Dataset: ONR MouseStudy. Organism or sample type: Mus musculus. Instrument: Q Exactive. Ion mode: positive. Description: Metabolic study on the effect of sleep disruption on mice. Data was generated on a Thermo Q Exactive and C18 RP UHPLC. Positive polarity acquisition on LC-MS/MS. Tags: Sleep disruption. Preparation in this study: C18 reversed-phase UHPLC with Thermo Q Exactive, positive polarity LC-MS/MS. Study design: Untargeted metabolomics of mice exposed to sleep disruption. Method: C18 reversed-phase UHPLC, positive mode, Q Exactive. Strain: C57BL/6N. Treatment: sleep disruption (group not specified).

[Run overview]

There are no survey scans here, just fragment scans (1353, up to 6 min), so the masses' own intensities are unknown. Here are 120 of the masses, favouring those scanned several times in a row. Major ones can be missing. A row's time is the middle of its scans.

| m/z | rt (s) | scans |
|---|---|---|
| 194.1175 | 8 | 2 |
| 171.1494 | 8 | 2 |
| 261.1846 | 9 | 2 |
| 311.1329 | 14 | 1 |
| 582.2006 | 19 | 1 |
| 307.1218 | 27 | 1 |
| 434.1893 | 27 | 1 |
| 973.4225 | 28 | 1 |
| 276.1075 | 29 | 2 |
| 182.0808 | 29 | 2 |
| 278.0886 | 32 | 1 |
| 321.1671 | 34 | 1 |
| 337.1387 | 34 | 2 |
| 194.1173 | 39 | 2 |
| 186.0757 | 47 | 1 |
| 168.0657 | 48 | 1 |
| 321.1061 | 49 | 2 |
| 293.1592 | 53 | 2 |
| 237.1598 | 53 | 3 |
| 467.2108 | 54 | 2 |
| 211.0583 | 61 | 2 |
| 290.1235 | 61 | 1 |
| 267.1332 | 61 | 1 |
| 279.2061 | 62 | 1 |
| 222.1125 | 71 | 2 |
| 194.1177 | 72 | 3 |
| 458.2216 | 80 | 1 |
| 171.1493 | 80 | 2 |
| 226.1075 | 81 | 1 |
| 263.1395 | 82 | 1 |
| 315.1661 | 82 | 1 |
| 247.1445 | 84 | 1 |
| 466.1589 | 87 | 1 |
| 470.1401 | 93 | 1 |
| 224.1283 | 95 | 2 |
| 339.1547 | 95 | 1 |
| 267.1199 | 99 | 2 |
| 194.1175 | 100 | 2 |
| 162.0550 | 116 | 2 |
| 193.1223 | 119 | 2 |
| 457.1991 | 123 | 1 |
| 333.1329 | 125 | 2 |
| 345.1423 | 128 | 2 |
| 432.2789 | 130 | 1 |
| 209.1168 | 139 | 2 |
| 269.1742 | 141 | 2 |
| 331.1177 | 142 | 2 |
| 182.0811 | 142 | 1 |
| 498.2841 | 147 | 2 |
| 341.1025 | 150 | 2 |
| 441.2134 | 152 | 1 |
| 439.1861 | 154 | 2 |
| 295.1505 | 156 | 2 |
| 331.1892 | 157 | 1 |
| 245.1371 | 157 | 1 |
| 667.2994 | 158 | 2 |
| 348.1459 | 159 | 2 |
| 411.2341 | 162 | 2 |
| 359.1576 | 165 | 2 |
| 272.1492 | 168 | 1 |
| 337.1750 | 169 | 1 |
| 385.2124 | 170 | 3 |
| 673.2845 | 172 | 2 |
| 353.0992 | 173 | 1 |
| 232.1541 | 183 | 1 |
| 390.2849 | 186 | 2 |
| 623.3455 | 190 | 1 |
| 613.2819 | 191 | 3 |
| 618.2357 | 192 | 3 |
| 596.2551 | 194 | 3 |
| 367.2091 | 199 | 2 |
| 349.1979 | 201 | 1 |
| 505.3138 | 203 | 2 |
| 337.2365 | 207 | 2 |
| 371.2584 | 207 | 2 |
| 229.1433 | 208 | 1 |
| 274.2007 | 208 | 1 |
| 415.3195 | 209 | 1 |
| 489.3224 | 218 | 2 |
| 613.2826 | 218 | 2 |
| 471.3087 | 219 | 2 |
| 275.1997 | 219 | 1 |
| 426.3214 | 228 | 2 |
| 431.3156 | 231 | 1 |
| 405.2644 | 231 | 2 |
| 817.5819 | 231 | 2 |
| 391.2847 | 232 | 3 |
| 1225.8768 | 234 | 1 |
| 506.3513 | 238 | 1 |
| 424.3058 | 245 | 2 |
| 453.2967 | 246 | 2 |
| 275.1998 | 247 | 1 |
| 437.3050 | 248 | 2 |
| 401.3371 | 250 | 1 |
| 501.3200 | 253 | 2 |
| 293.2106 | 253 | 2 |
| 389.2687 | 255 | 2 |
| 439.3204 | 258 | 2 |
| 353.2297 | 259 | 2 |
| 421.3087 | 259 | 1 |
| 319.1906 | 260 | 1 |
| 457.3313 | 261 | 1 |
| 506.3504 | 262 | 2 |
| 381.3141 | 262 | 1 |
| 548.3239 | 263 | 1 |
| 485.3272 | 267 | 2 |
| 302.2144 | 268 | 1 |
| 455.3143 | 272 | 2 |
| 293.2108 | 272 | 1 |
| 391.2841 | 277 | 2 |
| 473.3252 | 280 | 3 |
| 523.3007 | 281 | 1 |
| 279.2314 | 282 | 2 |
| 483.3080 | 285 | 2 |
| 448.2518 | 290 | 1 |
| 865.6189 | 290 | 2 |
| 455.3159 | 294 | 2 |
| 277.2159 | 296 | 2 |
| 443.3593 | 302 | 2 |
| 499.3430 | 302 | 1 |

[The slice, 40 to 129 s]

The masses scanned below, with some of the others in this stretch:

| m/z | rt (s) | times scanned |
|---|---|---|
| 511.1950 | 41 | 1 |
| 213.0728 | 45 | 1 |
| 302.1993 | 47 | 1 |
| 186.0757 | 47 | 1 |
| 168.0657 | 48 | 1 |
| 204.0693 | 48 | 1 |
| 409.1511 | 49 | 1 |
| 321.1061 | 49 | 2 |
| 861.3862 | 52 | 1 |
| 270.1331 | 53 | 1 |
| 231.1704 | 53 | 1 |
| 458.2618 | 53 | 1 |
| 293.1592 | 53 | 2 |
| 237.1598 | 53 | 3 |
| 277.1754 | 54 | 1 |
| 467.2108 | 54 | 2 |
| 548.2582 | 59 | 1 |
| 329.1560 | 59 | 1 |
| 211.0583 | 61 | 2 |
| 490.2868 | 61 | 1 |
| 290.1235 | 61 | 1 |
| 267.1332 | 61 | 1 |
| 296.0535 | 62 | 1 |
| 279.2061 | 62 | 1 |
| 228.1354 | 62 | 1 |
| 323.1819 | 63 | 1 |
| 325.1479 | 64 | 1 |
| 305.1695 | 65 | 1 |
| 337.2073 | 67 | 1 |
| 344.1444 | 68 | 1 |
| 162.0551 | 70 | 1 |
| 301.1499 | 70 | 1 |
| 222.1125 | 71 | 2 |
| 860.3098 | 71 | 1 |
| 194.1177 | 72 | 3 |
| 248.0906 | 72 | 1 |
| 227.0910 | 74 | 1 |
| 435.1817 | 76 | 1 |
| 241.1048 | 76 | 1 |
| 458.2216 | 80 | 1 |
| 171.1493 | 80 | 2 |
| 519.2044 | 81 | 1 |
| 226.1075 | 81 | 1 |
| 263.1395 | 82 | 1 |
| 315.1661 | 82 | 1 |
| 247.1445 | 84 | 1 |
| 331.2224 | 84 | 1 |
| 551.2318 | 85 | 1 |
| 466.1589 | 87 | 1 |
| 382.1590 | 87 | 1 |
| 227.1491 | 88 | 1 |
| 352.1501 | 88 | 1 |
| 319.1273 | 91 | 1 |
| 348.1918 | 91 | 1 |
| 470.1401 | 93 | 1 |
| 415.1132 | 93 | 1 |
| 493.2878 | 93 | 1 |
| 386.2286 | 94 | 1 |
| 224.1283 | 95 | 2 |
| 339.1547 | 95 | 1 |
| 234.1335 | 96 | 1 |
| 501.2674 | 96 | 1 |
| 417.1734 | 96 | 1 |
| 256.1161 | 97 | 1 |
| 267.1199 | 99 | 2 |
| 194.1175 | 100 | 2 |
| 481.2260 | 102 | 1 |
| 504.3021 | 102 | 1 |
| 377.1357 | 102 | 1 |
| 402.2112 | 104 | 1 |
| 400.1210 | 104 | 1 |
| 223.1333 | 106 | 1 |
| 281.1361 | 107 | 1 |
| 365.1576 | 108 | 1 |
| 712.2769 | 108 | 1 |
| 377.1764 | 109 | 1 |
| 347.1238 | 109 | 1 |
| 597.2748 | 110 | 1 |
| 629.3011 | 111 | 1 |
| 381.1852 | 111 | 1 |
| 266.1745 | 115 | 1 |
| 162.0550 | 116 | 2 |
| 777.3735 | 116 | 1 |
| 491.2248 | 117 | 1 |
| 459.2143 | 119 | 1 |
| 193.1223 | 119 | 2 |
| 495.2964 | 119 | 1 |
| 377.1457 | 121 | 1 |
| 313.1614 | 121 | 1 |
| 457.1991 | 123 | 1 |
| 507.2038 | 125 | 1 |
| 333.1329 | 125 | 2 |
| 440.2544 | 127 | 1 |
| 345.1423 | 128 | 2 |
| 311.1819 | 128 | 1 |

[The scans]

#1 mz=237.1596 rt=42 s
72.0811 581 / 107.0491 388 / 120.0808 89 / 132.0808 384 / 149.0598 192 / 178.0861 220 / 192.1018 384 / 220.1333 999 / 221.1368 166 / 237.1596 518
Tentatively N-(4-aminobutyl)-3-(4-hydroxyphenyl)propanimidic acid, NCCCCNC(=O)CCc1ccc(O)cc1 (C13H20N2O2, [M+H]+).
Peak assignments: 237.1596: C13H21N2O2+ (precursor); 220.1333: C13H18NO2+ loss of NH3; 192.1018: C11H14NO2+ loss of C2H7N; 178.0861: C10H12NO2+ loss of C3H9N; 149.0598: C9H9O2+ loss of C4H12N2; 132.0808: C9H10N+; 120.0808: C8H10N+; 107.0491: C7H7O+; 72.0811: C4H10N+
Candidates for C13H20N2O2 [M+H]+, with the chance of each: N-(4-aminobutyl)-3-(4-hydroxyphenyl)propanimidic acid, NCCCCNC(=O)CCc1ccc(O)cc1 (0.60); N-(4-aminobutyl)-3-(2-hydroxyphenyl)propanamide, NCCCCNC(=O)CCc1ccccc1O (0.04); something else (0.36)

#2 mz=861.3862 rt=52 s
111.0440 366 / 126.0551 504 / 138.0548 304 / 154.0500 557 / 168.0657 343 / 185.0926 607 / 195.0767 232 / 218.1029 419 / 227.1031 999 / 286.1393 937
Formula: undetermined. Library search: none.

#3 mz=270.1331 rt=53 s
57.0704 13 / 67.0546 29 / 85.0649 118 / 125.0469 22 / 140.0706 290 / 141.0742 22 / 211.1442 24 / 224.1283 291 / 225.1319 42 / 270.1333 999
Ion formula probably C13H20NO5+.
Peak assignments: 270.1333: C13H20NO5+ (precursor); 224.1283: C12H18NO3+ loss of CH2O2; 140.0706: C7H10NO2+; 85.0649: C5H9O+; 67.0546: C5H7+; 57.0704: C4H9+

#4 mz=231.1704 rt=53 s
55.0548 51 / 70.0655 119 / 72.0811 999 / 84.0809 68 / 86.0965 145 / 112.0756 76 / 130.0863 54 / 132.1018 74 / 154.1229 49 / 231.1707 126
Likely formula C11H22N2O3 ([M+H]+, ion C11H23N2O3+). Likely class: Carboxylic acids and derivatives.
Peak assignments: 231.1707: C11H23N2O3+ (precursor); 154.1229: C9H16NO+ loss of C2H7NO2; 132.1018: C6H14NO2+ loss of C5H9NO; 130.0863: C6H12NO2+; 112.0756: C6H10NO+; 86.0965: C5H12N+; 84.0809: C5H10N+; 72.0811: C4H10N+; 70.0655: C4H8N+; 55.0548: C4H7+
Candidates for C11H22N2O3 [M+H]+, with the chance of each: Valylleucine, CC(C)CC(NC(=O)C(N)C(C)C)C(=O)O (0.08); ValylIsoleucine, CCC(C)C(NC(=O)C(N)C(C)C)C(=O)O (0.05); something else (0.87)

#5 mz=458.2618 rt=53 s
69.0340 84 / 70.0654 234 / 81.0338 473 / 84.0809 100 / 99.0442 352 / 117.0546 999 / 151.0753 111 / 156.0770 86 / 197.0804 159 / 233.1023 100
The ion is C20H36N5O7+. Likely class: Polypeptides. A better scan would help confirm this.
Peak assignments: 197.0804: C10H13O4+; 156.0770: C6H10N3O2+; 151.0753: C9H11O2+; 117.0546: C5H9O3+; 99.0442: C5H7O2+; 84.0809: C5H10N+; 81.0338: C5H5O+; 70.0654: C4H8N+; 69.0340: C4H5O+

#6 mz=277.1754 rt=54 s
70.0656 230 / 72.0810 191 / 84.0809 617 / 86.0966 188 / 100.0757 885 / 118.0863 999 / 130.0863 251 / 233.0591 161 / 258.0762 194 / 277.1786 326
Likely formula C12H24N2O5 ([M+H]+, ion C12H25N2O5+). Likely class: Carboxylic acids and derivatives.
Peak assignments: 277.1786: C12H25N2O5+ (precursor); 130.0863: C6H12NO2+; 118.0863: C5H12NO2+; 100.0757: C5H10NO+; 86.0966: C5H12N+; 84.0809: C5H10N+; 72.0810: C4H10N+; 70.0656: C4H8N+

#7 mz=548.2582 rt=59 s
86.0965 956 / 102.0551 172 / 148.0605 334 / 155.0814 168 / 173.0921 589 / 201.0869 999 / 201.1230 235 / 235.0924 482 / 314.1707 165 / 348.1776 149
Likely formula C22H37N5O11 ([M+H]+, ion C22H38N5O11+). Likely class: Polypeptides.
Peak assignments: 348.1776: C14H26N3O7+; 314.1707: C14H24N3O5+; 235.0924: C8H15N2O6+; 201.1230: C9H17N2O3+; 201.0869: C8H13N2O4+; 173.0921: C7H13N2O3+; 155.0814: C7H11N2O2+; 148.0605: C5H10NO4+; 102.0551: C4H8NO2+; 86.0965: C5H12N+

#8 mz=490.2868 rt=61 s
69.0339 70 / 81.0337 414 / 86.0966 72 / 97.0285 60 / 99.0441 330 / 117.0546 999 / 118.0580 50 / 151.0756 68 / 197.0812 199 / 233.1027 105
Low-mass fragments fit 117.0546 C5H9O3+, 86.0966 C5H12N+, 69.0339 C4H5O+. Formula: undetermined. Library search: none.

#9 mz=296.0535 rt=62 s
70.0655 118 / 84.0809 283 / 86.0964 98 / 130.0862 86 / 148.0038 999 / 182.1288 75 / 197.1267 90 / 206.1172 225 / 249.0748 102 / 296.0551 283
Low-mass fragments fit 86.0964 C5H12N+, 84.0809 C5H10N+, 70.0655 C4H8N+. Often a marker: 84.0809 (lysine or pipecolate immonium); isomers are possible. Formula candidates: C9H15NO8P+, score 0.23. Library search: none.

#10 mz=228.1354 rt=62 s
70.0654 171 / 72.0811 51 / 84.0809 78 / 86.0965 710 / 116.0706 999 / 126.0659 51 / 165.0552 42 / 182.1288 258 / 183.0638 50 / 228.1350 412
Likely formula C10H17N3O3 ([M+H]+, ion C10H18N3O3+). Likely class: Carboxylic acids and derivatives.
Peak assignments: 228.1350: C10H18N3O3+ (precursor); 182.1288: C9H16N3O+ loss of CH2O2; 126.0659: C5H8N3O+; 116.0706: C5H10NO2+; 86.0965: C5H12N+; 84.0809: C5H10N+; 72.0811: C4H10N+; 70.0654: C4H8N+
Candidates for C10H17N3O3 [M+H]+, with the chance of each: CCC(C)C(NC(=O)C=CC(=N)N)C(=O)O (in silico) (0.19); something else (0.81)

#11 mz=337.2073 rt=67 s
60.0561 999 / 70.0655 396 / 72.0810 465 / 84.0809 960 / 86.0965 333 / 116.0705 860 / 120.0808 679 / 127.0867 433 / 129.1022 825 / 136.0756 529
Low-mass fragments fit 120.0808 C8H10N+, 116.0705 C5H10NO2+, 86.0965 C5H12N+, 84.0809 C5H10N+, 72.0810 C4H10N+, 70.0655 C4H8N+. Often a marker: 120.0808 (phenylalanine immonium), 86.0965 (leucine or isoleucine immonium), 84.0809 (lysine or pipecolate immonium); isomers are possible. Formula: undetermined. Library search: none.

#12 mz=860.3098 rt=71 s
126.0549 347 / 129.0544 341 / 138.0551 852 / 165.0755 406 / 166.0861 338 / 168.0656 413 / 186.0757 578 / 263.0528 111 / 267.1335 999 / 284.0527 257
Formula: undetermined. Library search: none.

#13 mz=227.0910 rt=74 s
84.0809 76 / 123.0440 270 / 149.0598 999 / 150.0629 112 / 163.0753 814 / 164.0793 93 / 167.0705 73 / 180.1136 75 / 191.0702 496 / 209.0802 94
Tentatively 4-Hydroxy-5-(3,5-dihydroxyphenyl)valeric acid, O=C(O)CCC(O)Cc1cc(O)cc(O)c1 or a related isomer (C11H14O5, [M+H]+).
Peak assignments: 209.0802: C11H13O4+ loss of H2O; 191.0702: C11H11O3+ loss of 2 H2O; 167.0705: C9H11O3+ loss of C2H4O2; 163.0753: C10H11O2+ loss of CH2O2 + H2O; 149.0598: C9H9O2+ loss of C2H6O3; 123.0440: C7H7O2+
Candidates for C11H14O5 [M+H]+, with the chance of each: 4-Hydroxy-5-(3,5-dihydroxyphenyl)valeric acid, O=C(O)CCC(O)Cc1cc(O)cc(O)c1 (0.40); 4-(2,4-dihydroxyphenyl)-4-hydroxypentanoic acid, CC(O)(CCC(=O)O)c1ccc(O)cc1O (0.05); 4-(3,5-dihydroxyphenyl)-4-hydroxypentanoic acid, CC(O)(CCC(=O)O)c1cc(O)cc(O)c1 (0.05); something else (0.50)

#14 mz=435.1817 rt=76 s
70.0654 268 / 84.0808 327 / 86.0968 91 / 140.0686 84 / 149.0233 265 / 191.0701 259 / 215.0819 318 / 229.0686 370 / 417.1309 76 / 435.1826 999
Low-mass fragments fit 86.0968 C5H12N+, 84.0808 C5H10N+, 70.0654 C4H8N+. Often a marker: 86.0968 (leucine or isoleucine immonium), 84.0808 (lysine or pipecolate immonium), 70.0654 (proline immonium); isomers are possible. Formula: undetermined. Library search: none.

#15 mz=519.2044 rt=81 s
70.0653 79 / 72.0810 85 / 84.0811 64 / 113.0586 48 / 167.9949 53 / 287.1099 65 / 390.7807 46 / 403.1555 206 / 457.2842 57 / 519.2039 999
Low-mass fragments fit 84.0811 C5H10N+, 72.0810 C4H10N+, 70.0653 C4H8N+. Often a marker: 84.0811 (lysine or pipecolate immonium), 70.0653 (proline immonium); isomers are possible. Formula: undetermined. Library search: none.

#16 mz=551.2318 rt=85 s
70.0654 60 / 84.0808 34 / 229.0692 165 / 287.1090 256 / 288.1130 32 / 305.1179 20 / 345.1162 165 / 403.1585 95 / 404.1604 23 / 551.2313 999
Low-mass fragments fit 84.0808 C5H10N+, 70.0654 C4H8N+. Often a marker: 70.0654 (proline immonium); isomers are possible. Formula: undetermined. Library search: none.

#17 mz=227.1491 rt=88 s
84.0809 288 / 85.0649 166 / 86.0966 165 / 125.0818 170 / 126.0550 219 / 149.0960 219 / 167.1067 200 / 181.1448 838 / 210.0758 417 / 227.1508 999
Likely formula C10H18N4O2 ([M+H]+, ion C10H19N4O2+). Likely class: Carboxylic acids and derivatives. A better scan would help confirm this.
Peak assignments: 227.1508: C10H19N4O2+ (precursor); 181.1448: C9H17N4+ loss of CH2O2; 126.0550: C6H8NO2+; 125.0818: C5H9N4+; 86.0966: C5H12N+; 85.0649: C5H9O+; 84.0809: C5H10N+

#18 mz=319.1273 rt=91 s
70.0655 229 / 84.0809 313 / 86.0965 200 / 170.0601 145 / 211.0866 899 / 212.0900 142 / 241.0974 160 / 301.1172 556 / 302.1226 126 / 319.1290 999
Ion formula probably C16H19N2O5+.
Peak assignments: 319.1290: C16H19N2O5+ (precursor); 301.1172: C16H17N2O4+ loss of H2O; 241.0974: C14H13N2O2+ loss of C2H6O3; 211.0866: C13H11N2O+; 170.0601: C11H8NO+; 86.0965: C5H12N+; 84.0809: C5H10N+; 70.0655: C4H8N+

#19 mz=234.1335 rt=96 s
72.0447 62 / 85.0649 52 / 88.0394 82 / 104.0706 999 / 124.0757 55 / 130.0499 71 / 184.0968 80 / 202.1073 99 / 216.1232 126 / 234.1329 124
Tentatively Methyl pantothenate, COC(=O)CCNC(=O)C(O)C(C)(C)CO (C10H19NO5, [M+H]+). Likely class: Carboxylic acids and derivatives.
Peak assignments: 234.1329: C10H20NO5+ (precursor); 216.1232: C10H18NO4+ loss of H2O; 202.1073: C9H16NO4+ loss of CH4O; 184.0968: C9H14NO3+; 130.0499: C5H8NO3+; 124.0757: C7H10NO+; 104.0706: C4H10NO2+; 88.0394: C3H6NO2+; 85.0649: C5H9O+; 72.0447: C3H6NO+
Candidates for C10H19NO5 [M+H]+, with the chance of each: Methyl pantothenate, COC(=O)CCNC(=O)C(O)C(C)(C)CO (0.65); something else (0.35)

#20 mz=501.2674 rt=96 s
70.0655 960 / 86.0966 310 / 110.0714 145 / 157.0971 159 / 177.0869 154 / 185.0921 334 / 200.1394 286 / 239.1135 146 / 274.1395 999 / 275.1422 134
Low-mass fragments fit 86.0966 C5H12N+, 70.0655 C4H8N+. Often a marker: 86.0966 (leucine or isoleucine immonium), 70.0655 (proline immonium); isomers are possible. Formula: undetermined. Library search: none.

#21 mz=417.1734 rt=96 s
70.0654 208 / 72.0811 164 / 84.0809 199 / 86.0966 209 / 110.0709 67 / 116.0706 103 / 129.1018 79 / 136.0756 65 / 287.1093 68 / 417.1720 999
Low-mass fragments fit 116.0706 C5H10NO2+, 110.0709 C5H8N3+, 86.0966 C5H12N+, 84.0809 C5H10N+, 72.0811 C4H10N+, 70.0654 C4H8N+. Often a marker: 110.0709 (histidine immonium), 86.0966 (leucine or isoleucine immonium), 84.0809 (lysine or pipecolate immonium); isomers are possible. Formula candidates: C15H25N6O8+, score 0.15. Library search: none.

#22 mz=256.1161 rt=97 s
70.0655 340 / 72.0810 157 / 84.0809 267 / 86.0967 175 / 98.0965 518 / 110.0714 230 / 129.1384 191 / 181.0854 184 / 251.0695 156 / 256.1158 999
Comes out with scan 19, and the two masses fit one molecule, C10H19NO5, as [M+H]+ there and [M+Na]+ here. The ion is then C10H19NNaO5+.
Peak assignments: 256.1158: C10H19NNaO5+ (precursor); 181.0854: C10H13O3+; 98.0965: C6H12N+; 86.0967: C5H12N+; 84.0809: C5H10N+; 72.0810: C4H10N+; 70.0655: C4H8N+
Candidates for C10H19NO5 [M+Na]+, with the chance of each: Hopantenic acid, CC(C)(CO)C(O)C(=O)NCCCC(=O)O (0.29); something else (0.71)

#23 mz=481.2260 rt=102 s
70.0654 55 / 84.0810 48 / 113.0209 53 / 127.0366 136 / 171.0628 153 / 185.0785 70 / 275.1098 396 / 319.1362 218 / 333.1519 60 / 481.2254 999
Low-mass fragments fit 84.0810 C5H10N+, 70.0654 C4H8N+. Formula: undetermined. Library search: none.

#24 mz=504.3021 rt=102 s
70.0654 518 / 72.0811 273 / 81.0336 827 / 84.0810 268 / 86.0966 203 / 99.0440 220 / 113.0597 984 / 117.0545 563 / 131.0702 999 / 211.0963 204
Low-mass fragments fit 117.0545 C5H9O3+, 86.0966 C5H12N+, 84.0810 C5H10N+, 72.0811 C4H10N+, 70.0654 C4H8N+. Often a marker: 86.0966 (leucine or isoleucine immonium), 84.0810 (lysine or pipecolate immonium), 70.0654 (proline immonium); isomers are possible. Formula: undetermined. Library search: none.

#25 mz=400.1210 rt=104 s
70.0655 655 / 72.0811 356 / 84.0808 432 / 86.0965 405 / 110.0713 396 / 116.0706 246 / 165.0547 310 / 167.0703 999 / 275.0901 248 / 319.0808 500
Low-mass fragments fit 116.0706 C5H10NO2+, 86.0965 C5H12N+, 84.0808 C5H10N+, 72.0811 C4H10N+, 70.0655 C4H8N+. Often a marker: 86.0965 (leucine or isoleucine immonium), 84.0808 (lysine or pipecolate immonium), 70.0655 (proline immonium); isomers are possible. Formula: undetermined. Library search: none.

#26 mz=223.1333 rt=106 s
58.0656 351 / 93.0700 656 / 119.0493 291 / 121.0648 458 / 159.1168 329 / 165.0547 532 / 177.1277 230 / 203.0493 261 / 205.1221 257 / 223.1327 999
Mass differences fit H2O to 205.1221, CH2O2 to 177.1277, CH2O2 + H2O to 159.1168. Low-mass fragments fit 159.1168 C12H15+, 93.0700 C7H9+, 58.0656 C3H8N+. Formula: undetermined. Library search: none.

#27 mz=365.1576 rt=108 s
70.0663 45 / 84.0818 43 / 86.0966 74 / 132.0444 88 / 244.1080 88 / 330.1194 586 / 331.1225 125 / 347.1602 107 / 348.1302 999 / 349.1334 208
Ion formula probably C15H21N6O5+.
Peak assignments: 348.1302: C15H18N5O5+ loss of NH3; 330.1194: C15H16N5O4+ loss of H2O + NH3; 244.1080: C13H14N3O2+; 132.0444: C8H6NO+; 86.0966: C5H12N+; 84.0818: C5H10N+

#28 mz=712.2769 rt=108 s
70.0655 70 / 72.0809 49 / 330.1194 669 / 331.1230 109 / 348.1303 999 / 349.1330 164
Low-mass fragments fit 70.0655 C4H8N+. Formula candidates: C28H46N3O18+, score 0.08. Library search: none.

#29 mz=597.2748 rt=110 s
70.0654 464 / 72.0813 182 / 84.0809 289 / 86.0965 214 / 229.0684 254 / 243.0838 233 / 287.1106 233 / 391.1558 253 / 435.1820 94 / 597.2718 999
Low-mass fragments fit 86.0965 C5H12N+, 84.0809 C5H10N+, 72.0813 C4H10N+, 70.0654 C4H8N+. Often a marker: 86.0965 (leucine or isoleucine immonium), 84.0809 (lysine or pipecolate immonium), 70.0654 (proline immonium); isomers are possible. Formula: undetermined. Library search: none.

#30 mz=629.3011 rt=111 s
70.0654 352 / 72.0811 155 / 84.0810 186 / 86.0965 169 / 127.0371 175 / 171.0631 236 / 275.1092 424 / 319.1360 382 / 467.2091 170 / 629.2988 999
Low-mass fragments fit 86.0965 C5H12N+, 84.0810 C5H10N+, 72.0811 C4H10N+, 70.0654 C4H8N+. Often a marker: 86.0965 (leucine or isoleucine immonium), 84.0810 (lysine or pipecolate immonium), 70.0654 (proline immonium); isomers are possible. Formula: undetermined. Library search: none.

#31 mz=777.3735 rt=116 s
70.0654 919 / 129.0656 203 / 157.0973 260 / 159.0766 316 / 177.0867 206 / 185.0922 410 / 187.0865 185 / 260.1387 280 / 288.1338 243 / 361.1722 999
Low-mass fragments fit 129.0656 C5H9N2O2+, 70.0654 C4H8N+. Often a marker: 70.0654 (proline immonium); isomers are possible. Formula: undetermined. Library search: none.

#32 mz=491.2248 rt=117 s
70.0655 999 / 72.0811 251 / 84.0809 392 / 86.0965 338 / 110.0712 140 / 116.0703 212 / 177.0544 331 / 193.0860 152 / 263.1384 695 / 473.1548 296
Likely formula C22H30N6O7 ([M+H]+, ion C22H31N6O7+). Likely class: Polypeptides.
Peak assignments: 263.1384: C14H19N2O3+; 193.0860: C11H13O3+; 177.0544: C10H9O3+; 116.0703: C5H10NO2+; 110.0712: C5H8N3+; 86.0965: C5H12N+; 84.0809: C5H10N+; 72.0811: C4H10N+; 70.0655: C4H8N+
Candidates for C22H30N6O7 [M+H]+, with the chance of each: NC(=O)CC(N)C(=O)NC(CC(N)=O)C(=O)N1CCCC1C(=O)NC(Cc1ccccc1)C(=O)O (in silico) (0.21); something else (0.79)

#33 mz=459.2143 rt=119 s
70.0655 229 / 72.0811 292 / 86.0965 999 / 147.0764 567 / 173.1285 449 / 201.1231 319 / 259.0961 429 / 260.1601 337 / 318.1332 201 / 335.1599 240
Low-mass fragments fit 147.0764 C5H11N2O3+, 86.0965 C5H12N+, 72.0811 C4H10N+, 70.0655 C4H8N+. Often a marker: 86.0965 (leucine or isoleucine immonium), 70.0655 (proline immonium); isomers are possible. Formula: undetermined. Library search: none.

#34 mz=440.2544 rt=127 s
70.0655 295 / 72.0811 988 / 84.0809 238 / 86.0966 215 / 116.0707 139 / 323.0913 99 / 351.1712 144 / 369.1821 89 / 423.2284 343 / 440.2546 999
Ion formula probably C25H34N3O4+.
Peak assignments: 440.2546: C25H34N3O4+ (precursor); 423.2284: C25H31N2O4+ loss of NH3; 369.1821: C21H25N2O4+ loss of C4H9N; 351.1712: C21H23N2O3+ loss of C4H11NO; 116.0707: C5H10NO2+; 86.0966: C5H12N+; 84.0809: C5H10N+; 72.0811: C4H10N+; 70.0655: C4H8N+

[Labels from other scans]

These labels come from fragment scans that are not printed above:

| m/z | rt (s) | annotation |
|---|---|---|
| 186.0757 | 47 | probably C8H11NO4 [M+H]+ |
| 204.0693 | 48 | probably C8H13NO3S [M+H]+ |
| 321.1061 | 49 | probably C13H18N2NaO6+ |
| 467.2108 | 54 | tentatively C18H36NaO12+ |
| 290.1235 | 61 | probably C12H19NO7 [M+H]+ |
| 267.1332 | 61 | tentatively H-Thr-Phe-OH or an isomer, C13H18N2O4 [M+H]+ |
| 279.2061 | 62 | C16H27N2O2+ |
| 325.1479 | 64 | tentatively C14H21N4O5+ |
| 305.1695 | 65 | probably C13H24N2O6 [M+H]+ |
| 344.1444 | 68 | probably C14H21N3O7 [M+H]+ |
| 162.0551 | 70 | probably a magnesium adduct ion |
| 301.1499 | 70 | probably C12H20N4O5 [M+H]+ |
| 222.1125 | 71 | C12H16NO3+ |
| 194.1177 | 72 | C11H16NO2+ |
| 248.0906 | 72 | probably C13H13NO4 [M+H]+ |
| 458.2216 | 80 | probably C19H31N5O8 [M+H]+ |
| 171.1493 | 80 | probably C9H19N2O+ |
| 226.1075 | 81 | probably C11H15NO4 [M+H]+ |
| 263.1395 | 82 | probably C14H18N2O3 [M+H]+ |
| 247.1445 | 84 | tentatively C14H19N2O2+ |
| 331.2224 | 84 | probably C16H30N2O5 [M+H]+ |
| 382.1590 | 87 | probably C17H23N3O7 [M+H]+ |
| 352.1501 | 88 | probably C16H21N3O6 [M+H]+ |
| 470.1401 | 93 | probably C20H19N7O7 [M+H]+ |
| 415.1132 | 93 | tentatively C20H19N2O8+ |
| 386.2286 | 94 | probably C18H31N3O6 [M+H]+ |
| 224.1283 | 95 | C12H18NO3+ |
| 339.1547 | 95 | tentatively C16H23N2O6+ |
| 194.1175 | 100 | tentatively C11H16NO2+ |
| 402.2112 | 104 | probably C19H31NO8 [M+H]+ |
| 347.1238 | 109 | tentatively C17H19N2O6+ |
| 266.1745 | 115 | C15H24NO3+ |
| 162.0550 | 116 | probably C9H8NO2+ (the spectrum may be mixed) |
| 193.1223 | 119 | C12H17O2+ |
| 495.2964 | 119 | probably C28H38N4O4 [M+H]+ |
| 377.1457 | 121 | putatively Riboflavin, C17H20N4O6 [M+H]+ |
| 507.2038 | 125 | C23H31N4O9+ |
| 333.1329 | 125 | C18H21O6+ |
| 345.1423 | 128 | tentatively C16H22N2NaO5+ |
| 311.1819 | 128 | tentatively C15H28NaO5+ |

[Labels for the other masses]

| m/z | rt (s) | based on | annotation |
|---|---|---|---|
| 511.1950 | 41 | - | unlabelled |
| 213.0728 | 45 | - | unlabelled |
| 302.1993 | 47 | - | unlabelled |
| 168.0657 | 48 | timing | probably [M+H-H2O]+ of the molecule that gives 186.0757 (C8H11NO4) |
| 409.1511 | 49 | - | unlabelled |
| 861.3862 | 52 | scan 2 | unlabelled |
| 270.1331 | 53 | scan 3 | tentatively C13H20NO5+ |
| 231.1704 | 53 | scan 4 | probably C11H22N2O3 [M+H]+ |
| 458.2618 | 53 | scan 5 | probably C20H36N5O7+ |
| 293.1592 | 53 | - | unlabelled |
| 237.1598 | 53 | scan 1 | tentatively N-(4-aminobutyl)-3-(4-hydroxyphenyl)propanimidic acid, C13H20N2O2 [M+H]+ |
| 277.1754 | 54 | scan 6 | probably C12H24N2O5 [M+H]+ |
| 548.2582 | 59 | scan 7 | probably C22H37N5O11 [M+H]+ |
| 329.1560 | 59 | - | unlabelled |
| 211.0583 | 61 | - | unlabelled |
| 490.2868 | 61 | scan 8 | unlabelled |
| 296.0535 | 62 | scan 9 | unlabelled |
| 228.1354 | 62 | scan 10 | probably C10H17N3O3 [M+H]+ |
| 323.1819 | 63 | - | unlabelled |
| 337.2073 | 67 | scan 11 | unlabelled |
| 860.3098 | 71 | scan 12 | unlabelled |
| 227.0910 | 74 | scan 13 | tentatively 4-Hydroxy-5-(3,5-dihydroxyphenyl)valeric acid or an isomer, C11H14O5 [M+H]+ |
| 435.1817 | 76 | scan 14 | unlabelled |
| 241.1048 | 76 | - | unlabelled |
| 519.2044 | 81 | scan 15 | unlabelled |
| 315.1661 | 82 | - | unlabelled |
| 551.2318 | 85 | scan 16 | unlabelled |
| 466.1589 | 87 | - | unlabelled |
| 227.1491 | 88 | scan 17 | probably C10H18N4O2 [M+H]+ |
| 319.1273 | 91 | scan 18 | tentatively C16H19N2O5+ |
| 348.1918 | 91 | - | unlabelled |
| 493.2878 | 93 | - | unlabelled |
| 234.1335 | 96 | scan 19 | tentatively Methyl pantothenate, C10H19NO5 [M+H]+ |
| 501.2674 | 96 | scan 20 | unlabelled |
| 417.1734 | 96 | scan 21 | unlabelled |
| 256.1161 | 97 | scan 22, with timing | probably [M+Na]+ of the molecule that gives 234.1335 (tentatively Methyl pantothenate) |
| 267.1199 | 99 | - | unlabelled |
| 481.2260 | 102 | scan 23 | unlabelled |
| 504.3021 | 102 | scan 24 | unlabelled |
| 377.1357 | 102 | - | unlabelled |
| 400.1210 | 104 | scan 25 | unlabelled |
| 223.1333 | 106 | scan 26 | unlabelled |
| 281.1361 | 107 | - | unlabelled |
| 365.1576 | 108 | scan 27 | tentatively C15H21N6O5+ |
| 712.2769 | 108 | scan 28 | unlabelled |
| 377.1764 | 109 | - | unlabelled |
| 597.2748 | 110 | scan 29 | unlabelled |
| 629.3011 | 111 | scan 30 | unlabelled |
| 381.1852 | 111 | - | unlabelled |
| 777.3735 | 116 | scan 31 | unlabelled |
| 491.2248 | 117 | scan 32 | probably C22H30N6O7 [M+H]+ |
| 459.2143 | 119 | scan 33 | unlabelled |
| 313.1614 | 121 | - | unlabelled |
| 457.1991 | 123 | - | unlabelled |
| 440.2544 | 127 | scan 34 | tentatively C25H34N3O4+ |

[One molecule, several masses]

- At 47 s, 2 masses probably come from one molecule, C8H11NO4: 186.0757 [M+H]+ and 168.0657 [M+H-H2O]+.
- At 96 s, 2 masses probably come from one molecule, tentatively Methyl pantothenate (C10H19NO5): 234.1335 [M+H]+ and 256.1161 [M+Na]+.